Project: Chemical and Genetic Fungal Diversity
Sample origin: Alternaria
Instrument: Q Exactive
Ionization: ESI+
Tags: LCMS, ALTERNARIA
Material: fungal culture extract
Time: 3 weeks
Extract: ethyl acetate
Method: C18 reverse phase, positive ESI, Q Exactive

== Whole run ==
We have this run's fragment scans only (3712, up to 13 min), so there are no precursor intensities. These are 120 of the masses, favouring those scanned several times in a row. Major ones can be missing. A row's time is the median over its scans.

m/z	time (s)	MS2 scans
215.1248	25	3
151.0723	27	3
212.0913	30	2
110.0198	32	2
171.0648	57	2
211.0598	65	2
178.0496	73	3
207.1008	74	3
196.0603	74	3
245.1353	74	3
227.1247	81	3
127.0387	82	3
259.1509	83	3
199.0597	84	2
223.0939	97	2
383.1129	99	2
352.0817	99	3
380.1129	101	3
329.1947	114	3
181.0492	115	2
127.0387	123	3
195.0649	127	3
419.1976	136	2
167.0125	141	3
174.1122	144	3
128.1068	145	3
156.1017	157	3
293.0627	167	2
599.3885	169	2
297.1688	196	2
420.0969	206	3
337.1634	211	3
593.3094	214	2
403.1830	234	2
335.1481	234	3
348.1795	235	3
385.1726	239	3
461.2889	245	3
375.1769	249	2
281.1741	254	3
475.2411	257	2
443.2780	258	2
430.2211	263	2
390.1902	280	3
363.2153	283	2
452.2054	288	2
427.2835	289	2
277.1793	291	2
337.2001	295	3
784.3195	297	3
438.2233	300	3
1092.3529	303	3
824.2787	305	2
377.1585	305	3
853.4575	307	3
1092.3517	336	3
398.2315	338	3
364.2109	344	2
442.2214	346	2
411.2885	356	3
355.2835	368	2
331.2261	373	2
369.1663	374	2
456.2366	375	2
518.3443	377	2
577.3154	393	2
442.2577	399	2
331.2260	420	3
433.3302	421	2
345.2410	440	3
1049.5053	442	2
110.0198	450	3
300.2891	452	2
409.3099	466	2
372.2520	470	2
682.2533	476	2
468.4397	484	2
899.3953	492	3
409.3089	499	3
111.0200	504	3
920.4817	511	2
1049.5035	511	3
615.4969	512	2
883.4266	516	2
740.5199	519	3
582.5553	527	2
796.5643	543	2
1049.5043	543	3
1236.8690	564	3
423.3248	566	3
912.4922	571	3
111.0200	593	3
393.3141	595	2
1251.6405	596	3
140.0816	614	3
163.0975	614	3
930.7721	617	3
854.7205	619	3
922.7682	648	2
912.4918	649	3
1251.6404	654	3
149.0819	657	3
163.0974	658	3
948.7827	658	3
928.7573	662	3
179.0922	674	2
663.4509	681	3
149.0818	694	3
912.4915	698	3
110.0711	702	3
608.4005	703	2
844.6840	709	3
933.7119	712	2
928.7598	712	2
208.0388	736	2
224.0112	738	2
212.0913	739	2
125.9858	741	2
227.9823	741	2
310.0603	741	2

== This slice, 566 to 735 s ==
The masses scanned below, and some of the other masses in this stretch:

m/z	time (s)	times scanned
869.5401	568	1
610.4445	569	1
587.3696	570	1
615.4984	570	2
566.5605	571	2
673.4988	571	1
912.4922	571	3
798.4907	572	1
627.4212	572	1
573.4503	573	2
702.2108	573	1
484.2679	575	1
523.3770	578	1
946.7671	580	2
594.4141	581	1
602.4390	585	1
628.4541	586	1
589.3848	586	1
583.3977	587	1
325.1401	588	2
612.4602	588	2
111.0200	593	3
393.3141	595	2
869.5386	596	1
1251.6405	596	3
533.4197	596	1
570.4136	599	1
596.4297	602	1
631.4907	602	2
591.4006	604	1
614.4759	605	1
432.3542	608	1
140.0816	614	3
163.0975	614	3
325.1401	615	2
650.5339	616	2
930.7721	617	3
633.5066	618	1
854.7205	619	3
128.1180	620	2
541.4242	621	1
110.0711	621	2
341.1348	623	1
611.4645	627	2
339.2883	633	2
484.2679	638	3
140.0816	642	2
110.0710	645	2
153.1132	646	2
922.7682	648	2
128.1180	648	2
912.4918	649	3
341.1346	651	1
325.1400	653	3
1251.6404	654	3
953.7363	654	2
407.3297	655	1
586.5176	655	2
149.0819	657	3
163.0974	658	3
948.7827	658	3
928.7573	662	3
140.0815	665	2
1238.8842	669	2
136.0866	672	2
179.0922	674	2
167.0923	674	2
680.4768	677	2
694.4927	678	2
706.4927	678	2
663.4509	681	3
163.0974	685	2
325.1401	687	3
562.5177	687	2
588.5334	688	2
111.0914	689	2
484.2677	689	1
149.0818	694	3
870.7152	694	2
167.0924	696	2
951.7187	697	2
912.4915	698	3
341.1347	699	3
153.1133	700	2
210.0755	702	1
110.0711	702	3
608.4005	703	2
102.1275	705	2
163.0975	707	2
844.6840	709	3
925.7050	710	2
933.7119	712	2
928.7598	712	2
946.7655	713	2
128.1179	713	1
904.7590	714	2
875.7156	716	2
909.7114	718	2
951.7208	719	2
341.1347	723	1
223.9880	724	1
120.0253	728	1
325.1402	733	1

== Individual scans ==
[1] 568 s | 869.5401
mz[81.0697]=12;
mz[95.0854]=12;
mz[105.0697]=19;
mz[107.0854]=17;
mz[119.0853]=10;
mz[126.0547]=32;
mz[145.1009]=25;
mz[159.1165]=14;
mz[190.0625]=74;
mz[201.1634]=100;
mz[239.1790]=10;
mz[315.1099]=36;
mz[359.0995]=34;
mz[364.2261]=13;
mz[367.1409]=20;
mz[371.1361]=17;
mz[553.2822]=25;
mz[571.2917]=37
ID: Low-mass fragments fit 159.1165 C12H15+, 145.1009 C11H13+, 126.0547 C6H8NO2+, 119.0853 C9H11+, 107.0854 C8H11+, 105.0697 C8H9+, 95.0854 C7H11+, 81.0697 C6H9+.

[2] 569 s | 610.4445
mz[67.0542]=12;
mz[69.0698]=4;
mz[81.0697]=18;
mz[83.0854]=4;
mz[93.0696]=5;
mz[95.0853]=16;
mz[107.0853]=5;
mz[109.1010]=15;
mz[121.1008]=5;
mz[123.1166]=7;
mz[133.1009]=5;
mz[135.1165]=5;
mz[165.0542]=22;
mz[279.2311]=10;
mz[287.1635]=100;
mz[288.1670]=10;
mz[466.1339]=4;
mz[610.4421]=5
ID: Tentative formulas, best first: C38H60NO5+, score 0.78. Assuming C38H60NO5+: fragments: 287.1635 C18H23O3+, 279.2311 C18H31O2+, 165.0542 C9H9O3+, 135.1165 C10H15+, 133.1009 C10H13+, 123.1166 C9H15+, 121.1008 C9H13+, 109.1010 C8H13+, 107.0853 C8H11+, 95.0853 C7H11+, 93.0696 C7H9+, 81.0697 C6H9+, 67.0542 C5H7+.

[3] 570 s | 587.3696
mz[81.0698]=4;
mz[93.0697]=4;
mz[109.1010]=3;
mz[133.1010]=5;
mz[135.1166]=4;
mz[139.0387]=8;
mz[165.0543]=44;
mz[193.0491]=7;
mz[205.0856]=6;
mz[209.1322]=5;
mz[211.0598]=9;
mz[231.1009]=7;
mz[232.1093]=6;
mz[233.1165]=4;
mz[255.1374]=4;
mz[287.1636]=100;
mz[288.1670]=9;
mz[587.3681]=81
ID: Low-mass fragments fit 139.0387 C7H7O3+, 133.1010 C10H13+. Tentative formulas, best first: C38H51O5+, score 0.09.

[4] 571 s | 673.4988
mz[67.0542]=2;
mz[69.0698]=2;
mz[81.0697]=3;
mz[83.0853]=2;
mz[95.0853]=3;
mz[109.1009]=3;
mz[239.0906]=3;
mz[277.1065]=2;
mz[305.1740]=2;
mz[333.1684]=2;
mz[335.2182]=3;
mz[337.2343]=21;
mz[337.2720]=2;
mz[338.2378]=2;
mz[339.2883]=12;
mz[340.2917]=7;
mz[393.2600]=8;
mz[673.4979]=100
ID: Best ion formula, uncertain: C39H70NaO7+.
Annotated peaks: 67.0542 C5H7+; 69.0698 C5H9+; 81.0697 C6H9+; 83.0853 C6H11+; 95.0853 C7H11+; 109.1009 C8H13+; 239.0906 C12H15O5+; 277.1065 C15H17O5+; 305.1740 C18H25O4+; 333.1684 C19H25O5+; 335.2182 C18H32NaO4+; 337.2343 C18H34NaO4+; 337.2720 C21H37O3+; 339.2883 C21H39O3+; 393.2600 C21H38NaO5+; 673.4979 precursor

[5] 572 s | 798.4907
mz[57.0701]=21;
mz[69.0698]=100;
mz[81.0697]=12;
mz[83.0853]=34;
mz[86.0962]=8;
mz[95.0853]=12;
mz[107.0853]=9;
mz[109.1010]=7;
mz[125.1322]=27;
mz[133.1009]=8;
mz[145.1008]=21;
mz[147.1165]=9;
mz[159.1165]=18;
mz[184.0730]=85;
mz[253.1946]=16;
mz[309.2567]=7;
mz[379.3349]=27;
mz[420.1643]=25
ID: Low-mass fragments fit 159.1165 C12H15+, 147.1165 C11H15+, 145.1008 C11H13+, 133.1009 C10H13+, 125.1322 C9H17+, 109.1010 C8H13+, 107.0853 C8H11+, 95.0853 C7H11+, 86.0962 C5H12N+, 83.0853 C6H11+, 81.0697 C6H9+, 69.0698 C5H9+, 57.0701 C4H9+.

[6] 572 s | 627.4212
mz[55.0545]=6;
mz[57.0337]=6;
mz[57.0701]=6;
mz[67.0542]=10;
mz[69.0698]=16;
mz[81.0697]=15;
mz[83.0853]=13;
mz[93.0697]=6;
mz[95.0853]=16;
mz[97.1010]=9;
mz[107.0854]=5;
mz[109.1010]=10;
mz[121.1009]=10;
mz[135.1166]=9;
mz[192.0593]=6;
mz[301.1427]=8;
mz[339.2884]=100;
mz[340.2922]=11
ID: Low-mass fragments fit 135.1166 C10H15+, 121.1009 C9H13+, 109.1010 C8H13+, 107.0854 C8H11+, 97.1010 C7H13+, 95.0853 C7H11+, 93.0697 C7H9+, 83.0853 C6H11+, 81.0697 C6H9+, 69.0698 C5H9+, 67.0542 C5H7+, 57.0701 C4H9+, 57.0337 C3H5O+, 55.0545 C4H7+. Tentative formulas, best first: C36H60NaO7+, score 0.31; C33H59N2O9+, score 0.09.

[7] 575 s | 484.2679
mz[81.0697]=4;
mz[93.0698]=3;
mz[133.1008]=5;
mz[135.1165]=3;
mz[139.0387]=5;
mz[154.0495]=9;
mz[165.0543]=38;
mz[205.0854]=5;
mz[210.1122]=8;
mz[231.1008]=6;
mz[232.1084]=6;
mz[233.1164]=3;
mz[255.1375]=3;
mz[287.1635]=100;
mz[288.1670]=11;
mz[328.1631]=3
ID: Tentative formulas, best first: C28H38NO6+, score 0.73. Assuming C28H38NO6+: assigned product ions: 287.1635 C18H23O3+, 231.1008 C14H15O3+, 210.1122 C11H16NO3+, 205.0854 C12H13O3+, 165.0543 C9H9O3+, 154.0495 C7H8NO3+, 139.0387 C7H7O3+, 133.1008 C10H13+.

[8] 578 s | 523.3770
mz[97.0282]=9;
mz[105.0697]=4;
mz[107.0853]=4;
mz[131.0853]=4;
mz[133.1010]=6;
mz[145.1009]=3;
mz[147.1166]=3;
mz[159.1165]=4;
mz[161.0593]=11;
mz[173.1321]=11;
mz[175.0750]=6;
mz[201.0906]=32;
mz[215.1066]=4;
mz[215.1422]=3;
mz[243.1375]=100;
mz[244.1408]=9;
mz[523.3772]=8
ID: Best ion formula, uncertain: C34H51O4+. Confidence 0.85.
Annotated peaks: 97.0282 C5H5O2+; 133.1010 C10H13+; 159.1165 C12H15+; 161.0593 C10H9O2+; 173.1321 C13H17+; 175.0750 C11H11O2+; 201.0906 C13H13O2+; 243.1375 C16H19O2+; 523.3772 precursor

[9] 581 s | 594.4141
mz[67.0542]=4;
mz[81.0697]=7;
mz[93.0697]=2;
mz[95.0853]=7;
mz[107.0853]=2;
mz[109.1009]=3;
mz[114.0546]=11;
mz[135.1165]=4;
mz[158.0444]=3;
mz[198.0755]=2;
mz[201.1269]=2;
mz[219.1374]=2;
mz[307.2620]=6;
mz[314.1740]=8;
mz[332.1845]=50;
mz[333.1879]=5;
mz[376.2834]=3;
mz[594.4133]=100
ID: Tentative formulas, best first: C37H56NO5+, score 0.80. Assuming C37H56NO5+: peaks explained: 376.2834 C23H38NO3+, 332.1845 C19H26NO4+, 314.1740 C19H24NO3+, 307.2620 C20H35O2+, 219.1374 C14H19O2+, 201.1269 C14H17O+, 198.0755 C9H12NO4+, 158.0444 C6H8NO4+, 135.1165 C10H15+, 109.1009 C8H13+, 95.0853 C7H11+, 93.0697 C7H9+, 81.0697 C6H9+, 67.0542 C5H7+.

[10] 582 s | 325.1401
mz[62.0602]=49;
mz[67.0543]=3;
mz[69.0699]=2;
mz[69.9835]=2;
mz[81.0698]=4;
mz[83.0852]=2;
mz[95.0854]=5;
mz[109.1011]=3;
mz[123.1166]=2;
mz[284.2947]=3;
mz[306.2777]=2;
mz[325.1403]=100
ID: Composition C18H22NaO4+; not identified further. This ion alone may not settle the call.

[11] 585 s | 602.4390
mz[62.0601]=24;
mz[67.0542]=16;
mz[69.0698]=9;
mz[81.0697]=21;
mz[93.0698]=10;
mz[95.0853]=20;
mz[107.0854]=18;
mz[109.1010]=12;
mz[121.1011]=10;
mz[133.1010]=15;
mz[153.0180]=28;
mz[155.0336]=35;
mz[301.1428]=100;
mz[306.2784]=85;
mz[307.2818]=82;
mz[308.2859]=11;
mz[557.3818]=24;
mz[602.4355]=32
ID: Precursor loses C2H7N to 557.3818. Low-mass fragments fit 155.0336 C7H7O4+, 133.1010 C10H13+, 121.1011 C9H13+, 109.1010 C8H13+, 107.0854 C8H11+, 95.0853 C7H11+, 93.0698 C7H9+, 81.0697 C6H9+, 69.0698 C5H9+, 67.0542 C5H7+, 62.0601 C2H8NO+.

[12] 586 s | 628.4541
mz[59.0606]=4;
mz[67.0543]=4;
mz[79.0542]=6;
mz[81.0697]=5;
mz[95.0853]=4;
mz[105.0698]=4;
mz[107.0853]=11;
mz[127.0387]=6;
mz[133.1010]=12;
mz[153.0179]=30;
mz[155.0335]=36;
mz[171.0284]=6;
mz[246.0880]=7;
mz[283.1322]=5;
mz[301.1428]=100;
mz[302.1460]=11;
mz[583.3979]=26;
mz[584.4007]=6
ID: Precursor loses C2H7N to 583.3979. Low-mass fragments fit 171.0284 C7H7O5+, 155.0335 C7H7O4+, 133.1010 C10H13+, 127.0387 C6H7O3+, 107.0853 C8H11+, 79.0542 C6H7+. Tentative formulas, best first: C38H62NO6+, score 0.19.

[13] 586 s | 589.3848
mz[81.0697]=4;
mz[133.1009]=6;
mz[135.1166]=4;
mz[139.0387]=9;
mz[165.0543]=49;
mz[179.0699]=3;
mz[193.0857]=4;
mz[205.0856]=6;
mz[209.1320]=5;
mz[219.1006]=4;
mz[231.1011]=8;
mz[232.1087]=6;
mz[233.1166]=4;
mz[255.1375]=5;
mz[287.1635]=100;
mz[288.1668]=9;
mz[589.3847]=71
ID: Likely formula C36H54O5 ([M+Na]+, ion C36H54NaO5+). This ion alone may not settle the call. Confidence 0.73.
Annotated peaks: 133.1009 C10H13+; 135.1166 C10H15+; 139.0387 C7H7O3+; 165.0543 C9H9O3+; 205.0856 C12H13O3+; 209.1320 C16H17+; 231.1011 C14H15O3+; 233.1166 C14H17O3+; 255.1375 C17H19O2+; 287.1635 C18H23O3+; 589.3847 precursor

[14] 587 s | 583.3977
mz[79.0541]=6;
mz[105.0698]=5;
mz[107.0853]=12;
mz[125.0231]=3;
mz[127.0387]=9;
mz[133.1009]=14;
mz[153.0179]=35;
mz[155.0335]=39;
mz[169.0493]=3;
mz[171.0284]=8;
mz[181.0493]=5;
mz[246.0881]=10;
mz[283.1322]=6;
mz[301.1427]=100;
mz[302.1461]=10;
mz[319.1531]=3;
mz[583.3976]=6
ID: Likely formula C36H54O6 ([M+H]+, ion C36H55O6+). Confidence 0.79.
Annotated peaks: 79.0541 C6H7+; 105.0698 C8H9+; 107.0853 C8H11+; 127.0387 C6H7O3+; 133.1009 C10H13+; 153.0179 C7H5O4+; 155.0335 C7H7O4+; 171.0284 C7H7O5+; 181.0493 C9H9O4+; 283.1322 C18H19O3+; 301.1427 C18H21O4+; 583.3976 precursor

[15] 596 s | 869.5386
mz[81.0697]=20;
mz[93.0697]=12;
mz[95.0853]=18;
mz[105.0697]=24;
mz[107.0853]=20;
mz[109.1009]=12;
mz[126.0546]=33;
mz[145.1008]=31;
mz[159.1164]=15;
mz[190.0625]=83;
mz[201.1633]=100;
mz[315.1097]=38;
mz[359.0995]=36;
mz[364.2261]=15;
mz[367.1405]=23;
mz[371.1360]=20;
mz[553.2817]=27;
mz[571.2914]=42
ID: Low-mass fragments fit 159.1164 C12H15+, 145.1008 C11H13+, 126.0546 C6H8NO2+, 109.1009 C8H13+, 107.0853 C8H11+, 105.0697 C8H9+, 95.0853 C7H11+, 93.0697 C7H9+, 81.0697 C6H9+.

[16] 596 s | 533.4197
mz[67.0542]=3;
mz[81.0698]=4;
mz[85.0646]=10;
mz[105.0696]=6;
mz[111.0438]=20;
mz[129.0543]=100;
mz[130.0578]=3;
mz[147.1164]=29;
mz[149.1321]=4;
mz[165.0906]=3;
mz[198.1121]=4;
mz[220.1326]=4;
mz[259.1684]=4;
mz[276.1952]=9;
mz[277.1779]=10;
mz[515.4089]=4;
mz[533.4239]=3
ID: Best ion formula, uncertain: C33H57O5+. Confidence 0.65.
Annotated peaks: 85.0646 C5H9O+; 105.0696 C8H9+; 111.0438 C6H7O2+; 129.0543 C6H9O3+; 147.1164 C11H15+; 259.1684 C17H23O2+; 533.4239 precursor

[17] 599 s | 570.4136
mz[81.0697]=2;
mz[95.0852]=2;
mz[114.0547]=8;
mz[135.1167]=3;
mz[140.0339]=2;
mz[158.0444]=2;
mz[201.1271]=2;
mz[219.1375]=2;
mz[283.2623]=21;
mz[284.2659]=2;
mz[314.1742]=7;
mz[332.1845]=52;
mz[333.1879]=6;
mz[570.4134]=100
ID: Likely formula C35H55NO5 ([M+H]+, ion C35H56NO5+). Confidence 0.80.
Annotated peaks: 95.0852 C7H11+; 114.0547 C5H8NO2+; 135.1167 C10H15+; 158.0444 C6H8NO4+; 201.1271 C14H17O+; 219.1375 C14H19O2+; 283.2623 C18H35O2+; 314.1742 C19H24NO3+; 332.1845 C19H26NO4+; 570.4134 precursor
Ranked candidates for C35H55NO5 [M+H]+: 9% CCCCCCCCCCCCCCCC(=O)OCCNc1cc(C2C(C)C=CC3CCCCC32)oc(=O)c1C=O (in silico); 4% CCCCCCCCCCCCCCCC(=O)OCCNC=C1C(=O)C=C(C2C(C)C=CC3CCCCC32)OC1=O (in silico); 87% other

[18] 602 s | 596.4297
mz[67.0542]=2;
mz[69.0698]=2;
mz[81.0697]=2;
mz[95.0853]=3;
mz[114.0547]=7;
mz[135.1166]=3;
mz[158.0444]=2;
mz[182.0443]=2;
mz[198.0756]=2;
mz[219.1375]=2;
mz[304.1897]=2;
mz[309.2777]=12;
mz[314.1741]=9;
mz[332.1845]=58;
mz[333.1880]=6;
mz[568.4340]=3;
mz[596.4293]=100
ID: Likely formula C37H57NO5 ([M+H]+, ion C37H58NO5+). Confidence 0.76.
Annotated peaks: 81.0697 C6H9+; 95.0853 C7H11+; 114.0547 C5H8NO2+; 135.1166 C10H15+; 309.2777 C20H37O2+; 314.1741 C19H24NO3+; 332.1845 C19H26NO4+; 568.4340 C36H58NO4+; 596.4293 precursor
Ranked candidates for C37H57NO5 [M+H]+: 9% CCCCCCCCC=CCCCCCCCC(=O)OCCNc1cc(C2C(C)C=CC3CCCCC32)oc(=O)c1C=O (in silico); 4% CCCCCCCCC=CCCCCCCCC(=O)OCCNC=C1C(=O)C=C(C2C(C)C=CC3CCCCC32)OC1=O (in silico); 87% other

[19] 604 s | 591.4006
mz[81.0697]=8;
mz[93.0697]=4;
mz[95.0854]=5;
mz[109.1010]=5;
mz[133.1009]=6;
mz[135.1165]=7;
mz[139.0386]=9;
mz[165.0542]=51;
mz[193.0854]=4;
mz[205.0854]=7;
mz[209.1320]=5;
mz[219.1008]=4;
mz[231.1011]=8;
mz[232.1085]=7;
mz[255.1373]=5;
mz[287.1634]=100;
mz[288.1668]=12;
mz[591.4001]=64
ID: Tentative formulas, best first: C31H60O8P+, score 0.72; C33H55N2O7+, score 0.13. Top candidate: [M+H]+ of C31H59O8P. Assuming C31H60O8P+: peaks explained: 287.1634 C18H23O3+, 255.1373 C17H19O2+, 231.1011 C14H15O3+, 219.1008 C13H15O3+, 209.1320 C16H17+, 205.0854 C12H13O3+, 193.0854 C11H13O3+, 165.0542 C9H9O3+, 139.0386 C7H7O3+, 135.1165 C10H15+, 133.1009 C10H13+, 109.1010 C8H13+, 95.0854 C7H11+, 93.0697 C7H9+, 81.0697 C6H9+.

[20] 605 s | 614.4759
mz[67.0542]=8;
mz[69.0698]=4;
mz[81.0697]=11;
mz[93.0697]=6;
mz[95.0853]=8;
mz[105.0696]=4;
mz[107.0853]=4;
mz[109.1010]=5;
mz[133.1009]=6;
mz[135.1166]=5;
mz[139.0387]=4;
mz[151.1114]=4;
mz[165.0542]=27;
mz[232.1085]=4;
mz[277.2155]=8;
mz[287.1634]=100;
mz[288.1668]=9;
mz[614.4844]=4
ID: Tentative formulas, best first: C38H64NO5+, score 0.89. Top candidate: [M+NH4]+ of C38H60O5. Assuming C38H64NO5+: assigned ions: 287.1634 C18H23O3+, 277.2155 C18H29O2+, 165.0542 C9H9O3+, 135.1166 C10H15+, 133.1009 C10H13+, 109.1010 C8H13+, 107.0853 C8H11+, 95.0853 C7H11+, 93.0697 C7H9+, 81.0697 C6H9+, 69.0698 C5H9+, 67.0542 C5H7+.

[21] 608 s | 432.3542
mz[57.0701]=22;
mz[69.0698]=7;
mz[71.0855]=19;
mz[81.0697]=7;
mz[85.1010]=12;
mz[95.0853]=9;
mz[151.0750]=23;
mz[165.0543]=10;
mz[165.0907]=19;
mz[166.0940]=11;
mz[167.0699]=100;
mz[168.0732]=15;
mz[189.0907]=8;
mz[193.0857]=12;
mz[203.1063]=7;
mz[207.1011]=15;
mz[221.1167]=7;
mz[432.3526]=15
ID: Best ion formula, uncertain: C28H47O3+. The selected precursor is its M+1 isotope peak. Confidence 0.76.

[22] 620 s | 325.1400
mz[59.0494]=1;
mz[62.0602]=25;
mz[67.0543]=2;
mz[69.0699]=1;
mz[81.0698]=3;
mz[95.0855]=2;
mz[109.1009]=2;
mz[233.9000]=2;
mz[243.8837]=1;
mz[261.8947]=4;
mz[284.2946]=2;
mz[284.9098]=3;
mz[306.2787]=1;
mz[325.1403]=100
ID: Composition C18H22NaO4+; not identified further. This ion alone may not settle the call.

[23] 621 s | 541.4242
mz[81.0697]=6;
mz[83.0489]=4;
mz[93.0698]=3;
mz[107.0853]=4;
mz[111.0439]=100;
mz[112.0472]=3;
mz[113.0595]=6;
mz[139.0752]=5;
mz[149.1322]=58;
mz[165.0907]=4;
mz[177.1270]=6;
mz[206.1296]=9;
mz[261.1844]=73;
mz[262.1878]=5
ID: Best ion formula, uncertain: C35H57O4+. Confidence 0.69.
Annotated peaks: 81.0697 C6H9+; 111.0439 C6H7O2+; 113.0595 C6H9O2+; 139.0752 C8H11O2+; 149.1322 C11H17+; 177.1270 C12H17O+; 261.1844 C17H25O2+

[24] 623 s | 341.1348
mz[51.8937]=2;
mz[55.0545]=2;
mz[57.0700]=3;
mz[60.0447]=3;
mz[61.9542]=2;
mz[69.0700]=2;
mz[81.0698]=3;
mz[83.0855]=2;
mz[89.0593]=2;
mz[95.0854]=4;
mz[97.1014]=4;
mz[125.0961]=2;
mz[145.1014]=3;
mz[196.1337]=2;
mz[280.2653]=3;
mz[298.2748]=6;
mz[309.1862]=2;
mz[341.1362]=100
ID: Low-mass fragments fit 145.1014 C11H13+, 125.0961 C8H13O+, 97.1014 C7H13+, 95.0854 C7H11+, 89.0593 C4H9O2+, 83.0855 C6H11+, 81.0698 C6H9+, 69.0700 C5H9+, 60.0447 C2H6NO+, 57.0700 C4H9+, 55.0545 C4H7+. Possible markers: 89.0593 (polyethylene glycol unit).

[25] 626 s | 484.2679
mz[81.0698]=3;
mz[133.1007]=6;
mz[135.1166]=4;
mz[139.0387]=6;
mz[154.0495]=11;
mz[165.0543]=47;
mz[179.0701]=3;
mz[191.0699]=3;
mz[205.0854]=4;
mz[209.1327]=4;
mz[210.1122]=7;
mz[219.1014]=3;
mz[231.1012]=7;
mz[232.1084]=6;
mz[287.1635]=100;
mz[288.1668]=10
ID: Tentative formulas, best first: C28H38NO6+, score 0.86. Assuming C28H38NO6+: fragment formulas: 287.1635 C18H23O3+, 231.1012 C14H15O3+, 210.1122 C11H16NO3+, 209.1327 C16H17+, 205.0854 C12H13O3+, 165.0543 C9H9O3+, 154.0495 C7H8NO3+, 139.0387 C7H7O3+, 133.1007 C10H13+.

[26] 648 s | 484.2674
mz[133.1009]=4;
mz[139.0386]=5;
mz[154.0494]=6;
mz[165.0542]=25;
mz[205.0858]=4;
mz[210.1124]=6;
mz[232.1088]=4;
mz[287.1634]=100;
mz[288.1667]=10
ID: Tentative formulas, best first: C28H38NO6+, score 0.64. Assuming C28H38NO6+: fragment formulas: 287.1634 C18H23O3+, 210.1124 C11H16NO3+, 165.0542 C9H9O3+, 154.0494 C7H8NO3+, 139.0386 C7H7O3+.

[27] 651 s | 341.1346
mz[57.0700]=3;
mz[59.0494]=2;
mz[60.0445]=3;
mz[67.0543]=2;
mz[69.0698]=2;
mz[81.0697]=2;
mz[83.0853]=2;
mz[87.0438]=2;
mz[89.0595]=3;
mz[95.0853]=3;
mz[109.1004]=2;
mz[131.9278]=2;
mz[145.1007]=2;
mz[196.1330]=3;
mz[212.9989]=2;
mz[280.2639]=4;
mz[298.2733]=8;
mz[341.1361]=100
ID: Low-mass fragments fit 145.1007 C11H13+, 109.1004 C8H13+, 95.0853 C7H11+, 89.0595 C4H9O2+, 87.0438 C4H7O2+, 83.0853 C6H11+, 81.0697 C6H9+, 69.0698 C5H9+, 67.0543 C5H7+, 60.0445 C2H6NO+, 59.0494 C3H7O+, 57.0700 C4H9+. Possible markers: 89.0595 (polyethylene glycol unit).

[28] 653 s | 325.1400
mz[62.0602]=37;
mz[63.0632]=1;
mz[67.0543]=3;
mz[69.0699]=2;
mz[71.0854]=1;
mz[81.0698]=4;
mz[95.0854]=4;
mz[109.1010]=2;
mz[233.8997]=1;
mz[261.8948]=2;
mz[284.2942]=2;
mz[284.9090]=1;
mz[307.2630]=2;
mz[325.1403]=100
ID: Composition C18H22NaO4+; not identified further. This ion alone may not settle the call.

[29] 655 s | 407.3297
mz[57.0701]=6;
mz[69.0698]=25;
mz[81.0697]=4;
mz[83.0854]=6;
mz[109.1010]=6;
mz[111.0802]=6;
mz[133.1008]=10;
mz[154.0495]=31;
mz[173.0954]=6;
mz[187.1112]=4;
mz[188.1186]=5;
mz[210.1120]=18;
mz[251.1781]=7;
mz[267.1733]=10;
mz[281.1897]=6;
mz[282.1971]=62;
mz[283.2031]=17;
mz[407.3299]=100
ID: Best ion formula, uncertain: C29H43O+. Confidence 0.82. Likely class: Steroids and steroid derivatives.
Annotated peaks: 57.0701 C4H9+; 69.0698 C5H9+; 81.0697 C6H9+; 83.0854 C6H11+; 109.1010 C8H13+; 111.0802 C7H11O+; 133.1008 C10H13+; 173.0954 C12H13O+; 187.1112 C13H15O+; 251.1781 C19H23+; 267.1733 C19H23O+; 281.1897 C20H25O+; 282.1971 C20H26O+•; 407.3299 precursor

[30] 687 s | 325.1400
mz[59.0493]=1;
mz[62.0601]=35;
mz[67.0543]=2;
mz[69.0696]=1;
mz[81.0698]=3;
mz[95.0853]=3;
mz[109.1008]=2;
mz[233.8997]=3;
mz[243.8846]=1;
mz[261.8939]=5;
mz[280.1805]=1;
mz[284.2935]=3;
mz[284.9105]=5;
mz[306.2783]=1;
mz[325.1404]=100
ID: Composition C18H22NaO4+; not identified further. This ion alone may not settle the call.

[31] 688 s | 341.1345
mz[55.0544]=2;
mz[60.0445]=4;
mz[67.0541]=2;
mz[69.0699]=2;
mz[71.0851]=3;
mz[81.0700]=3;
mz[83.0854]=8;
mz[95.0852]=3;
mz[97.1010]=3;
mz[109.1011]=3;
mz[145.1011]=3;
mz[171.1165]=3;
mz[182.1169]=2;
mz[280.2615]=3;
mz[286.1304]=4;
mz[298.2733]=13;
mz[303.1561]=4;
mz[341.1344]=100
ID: Low-mass fragments fit 171.1165 C13H15+, 145.1011 C11H13+, 109.1011 C8H13+, 97.1010 C7H13+, 95.0852 C7H11+, 83.0854 C6H11+, 81.0700 C6H9+, 71.0851 C5H11+, 69.0699 C5H9+, 67.0541 C5H7+, 60.0445 C2H6NO+, 55.0544 C4H7+.

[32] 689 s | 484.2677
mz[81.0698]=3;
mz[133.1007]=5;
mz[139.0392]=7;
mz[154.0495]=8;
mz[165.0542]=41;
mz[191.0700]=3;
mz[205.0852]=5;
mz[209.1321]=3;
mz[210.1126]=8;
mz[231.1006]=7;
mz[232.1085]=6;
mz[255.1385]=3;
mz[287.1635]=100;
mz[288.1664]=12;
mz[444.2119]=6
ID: Tentative formulas, best first: C28H38NO6+, score 0.71. Assuming C28H38NO6+: assigned ions: 287.1635 C18H23O3+, 231.1006 C14H15O3+, 210.1126 C11H16NO3+, 205.0852 C12H13O3+, 165.0542 C9H9O3+, 154.0495 C7H8NO3+, 139.0392 C7H7O3+, 133.1007 C10H13+.

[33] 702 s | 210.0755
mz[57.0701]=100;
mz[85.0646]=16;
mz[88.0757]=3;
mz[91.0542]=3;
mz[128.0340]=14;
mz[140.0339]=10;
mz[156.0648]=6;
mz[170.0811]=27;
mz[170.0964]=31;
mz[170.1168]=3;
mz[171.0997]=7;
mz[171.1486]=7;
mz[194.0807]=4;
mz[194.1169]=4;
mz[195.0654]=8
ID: Best ion formula, uncertain: C10H12NO4+. Confidence 0.86.
Annotated peaks: 57.0701 C4H9+; 85.0646 C5H9O+; 128.0340 C5H6NO3+; 140.0339 C6H6NO3+; 156.0648 C7H10NO3+

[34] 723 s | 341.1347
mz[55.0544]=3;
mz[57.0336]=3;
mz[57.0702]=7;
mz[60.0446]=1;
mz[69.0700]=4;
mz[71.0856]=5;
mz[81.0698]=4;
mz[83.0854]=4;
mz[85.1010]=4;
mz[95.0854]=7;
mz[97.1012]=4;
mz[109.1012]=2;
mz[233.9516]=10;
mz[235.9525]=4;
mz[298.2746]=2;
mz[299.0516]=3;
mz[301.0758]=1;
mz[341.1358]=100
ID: Low-mass fragments fit 109.1012 C8H13+, 97.1012 C7H13+, 95.0854 C7H11+, 85.1010 C6H13+, 83.0854 C6H11+, 81.0698 C6H9+, 71.0856 C5H11+, 69.0700 C5H9+, 60.0446 C2H6NO+, 57.0702 C4H9+, 57.0336 C3H5O+, 55.0544 C4H7+.

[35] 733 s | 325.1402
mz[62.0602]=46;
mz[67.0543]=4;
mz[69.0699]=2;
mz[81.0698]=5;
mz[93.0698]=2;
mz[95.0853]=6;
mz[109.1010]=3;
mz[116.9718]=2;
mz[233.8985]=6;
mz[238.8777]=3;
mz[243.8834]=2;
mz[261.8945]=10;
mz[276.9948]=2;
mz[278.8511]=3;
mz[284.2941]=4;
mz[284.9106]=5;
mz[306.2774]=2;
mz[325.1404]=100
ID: Composition C18H22NaO4+; not identified further. This ion alone may not settle the call.

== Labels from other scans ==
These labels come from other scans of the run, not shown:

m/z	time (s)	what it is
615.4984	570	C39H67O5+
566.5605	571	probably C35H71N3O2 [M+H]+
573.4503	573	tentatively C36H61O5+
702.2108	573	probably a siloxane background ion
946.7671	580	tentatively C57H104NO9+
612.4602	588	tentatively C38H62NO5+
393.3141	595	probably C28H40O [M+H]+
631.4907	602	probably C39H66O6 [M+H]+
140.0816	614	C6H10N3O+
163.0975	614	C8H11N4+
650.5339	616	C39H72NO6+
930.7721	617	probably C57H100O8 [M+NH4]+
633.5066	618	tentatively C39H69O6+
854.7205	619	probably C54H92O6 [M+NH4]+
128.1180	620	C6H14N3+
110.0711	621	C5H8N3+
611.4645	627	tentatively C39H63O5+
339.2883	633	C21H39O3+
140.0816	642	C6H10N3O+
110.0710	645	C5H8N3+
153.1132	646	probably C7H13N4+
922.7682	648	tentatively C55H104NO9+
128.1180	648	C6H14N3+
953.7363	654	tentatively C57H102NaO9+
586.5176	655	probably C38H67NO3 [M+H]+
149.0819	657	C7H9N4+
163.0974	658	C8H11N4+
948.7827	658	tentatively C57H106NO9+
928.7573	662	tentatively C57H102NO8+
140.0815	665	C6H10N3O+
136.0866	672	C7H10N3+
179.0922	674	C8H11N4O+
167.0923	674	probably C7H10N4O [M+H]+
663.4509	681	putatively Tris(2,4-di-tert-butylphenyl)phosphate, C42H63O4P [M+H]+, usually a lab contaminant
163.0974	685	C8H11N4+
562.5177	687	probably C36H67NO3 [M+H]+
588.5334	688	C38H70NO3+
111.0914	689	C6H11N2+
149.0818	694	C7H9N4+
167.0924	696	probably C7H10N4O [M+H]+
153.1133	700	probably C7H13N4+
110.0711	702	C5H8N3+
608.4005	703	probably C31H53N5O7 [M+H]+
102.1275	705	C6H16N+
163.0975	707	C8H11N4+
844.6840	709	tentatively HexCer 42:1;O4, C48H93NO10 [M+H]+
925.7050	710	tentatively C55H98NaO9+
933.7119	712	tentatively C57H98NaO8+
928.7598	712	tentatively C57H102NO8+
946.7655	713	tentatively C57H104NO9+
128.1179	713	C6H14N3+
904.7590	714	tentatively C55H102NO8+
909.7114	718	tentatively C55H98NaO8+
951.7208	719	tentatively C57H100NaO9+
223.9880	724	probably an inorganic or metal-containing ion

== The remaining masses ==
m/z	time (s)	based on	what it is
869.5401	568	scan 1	unlabelled
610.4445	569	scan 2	unlabelled
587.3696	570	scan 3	unlabelled
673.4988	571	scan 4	tentatively C39H70NaO7+
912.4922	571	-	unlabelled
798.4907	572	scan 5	unlabelled
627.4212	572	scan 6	unlabelled
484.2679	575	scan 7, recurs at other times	unlabelled (perhaps background, or a peak's tail)
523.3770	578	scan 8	tentatively C34H51O4+
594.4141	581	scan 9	unlabelled
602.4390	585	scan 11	unlabelled
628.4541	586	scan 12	unlabelled
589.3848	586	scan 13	probably C36H54O5 [M+Na]+
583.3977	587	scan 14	probably C36H54O6 [M+H]+
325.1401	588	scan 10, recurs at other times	probably C18H22NaO4+ (perhaps background, or a peak's tail)
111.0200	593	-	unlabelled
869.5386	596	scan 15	unlabelled
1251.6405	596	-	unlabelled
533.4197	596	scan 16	tentatively C33H57O5+
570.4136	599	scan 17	probably C35H55NO5 [M+H]+
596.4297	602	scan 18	probably C37H57NO5 [M+H]+
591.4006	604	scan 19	unlabelled
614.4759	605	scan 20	unlabelled
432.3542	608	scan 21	perhaps an isotope peak of C28H47O3+
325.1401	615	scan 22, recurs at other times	probably C18H22NaO4+ (perhaps background, or a peak's tail)
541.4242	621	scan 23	tentatively C35H57O4+
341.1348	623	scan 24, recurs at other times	unlabelled (perhaps background, or a peak's tail)
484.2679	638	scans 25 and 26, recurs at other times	unlabelled (perhaps background, or a peak's tail)
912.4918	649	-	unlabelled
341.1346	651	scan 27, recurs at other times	unlabelled (perhaps background, or a peak's tail)
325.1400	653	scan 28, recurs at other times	probably C18H22NaO4+ (perhaps background, or a peak's tail)
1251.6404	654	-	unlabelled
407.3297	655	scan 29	tentatively C29H43O+
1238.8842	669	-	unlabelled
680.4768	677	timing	probably [M+NH4]+ of the molecule that gives 663.4509 (putatively Tris(2,4-di-tert-butylphenyl)phosphate), usually a lab contaminant
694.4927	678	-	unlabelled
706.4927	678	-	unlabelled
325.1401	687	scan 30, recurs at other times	probably C18H22NaO4+ (perhaps background, or a peak's tail)
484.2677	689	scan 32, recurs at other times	unlabelled (perhaps background, or a peak's tail)
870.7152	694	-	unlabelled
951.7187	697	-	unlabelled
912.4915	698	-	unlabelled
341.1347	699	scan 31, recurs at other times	unlabelled (perhaps background, or a peak's tail)
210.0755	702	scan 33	tentatively C10H12NO4+
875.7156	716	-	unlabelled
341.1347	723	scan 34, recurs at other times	unlabelled (perhaps background, or a peak's tail)
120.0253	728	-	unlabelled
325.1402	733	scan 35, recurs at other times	probably C18H22NaO4+ (perhaps background, or a peak's tail)

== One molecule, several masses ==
- At 681 s, 2 masses probably come from one molecule, putatively Tris(2,4-di-tert-butylphenyl)phosphate (C42H63O4P), usually a lab contaminant: 663.4509 [M+H]+ and 680.4768 [M+NH4]+.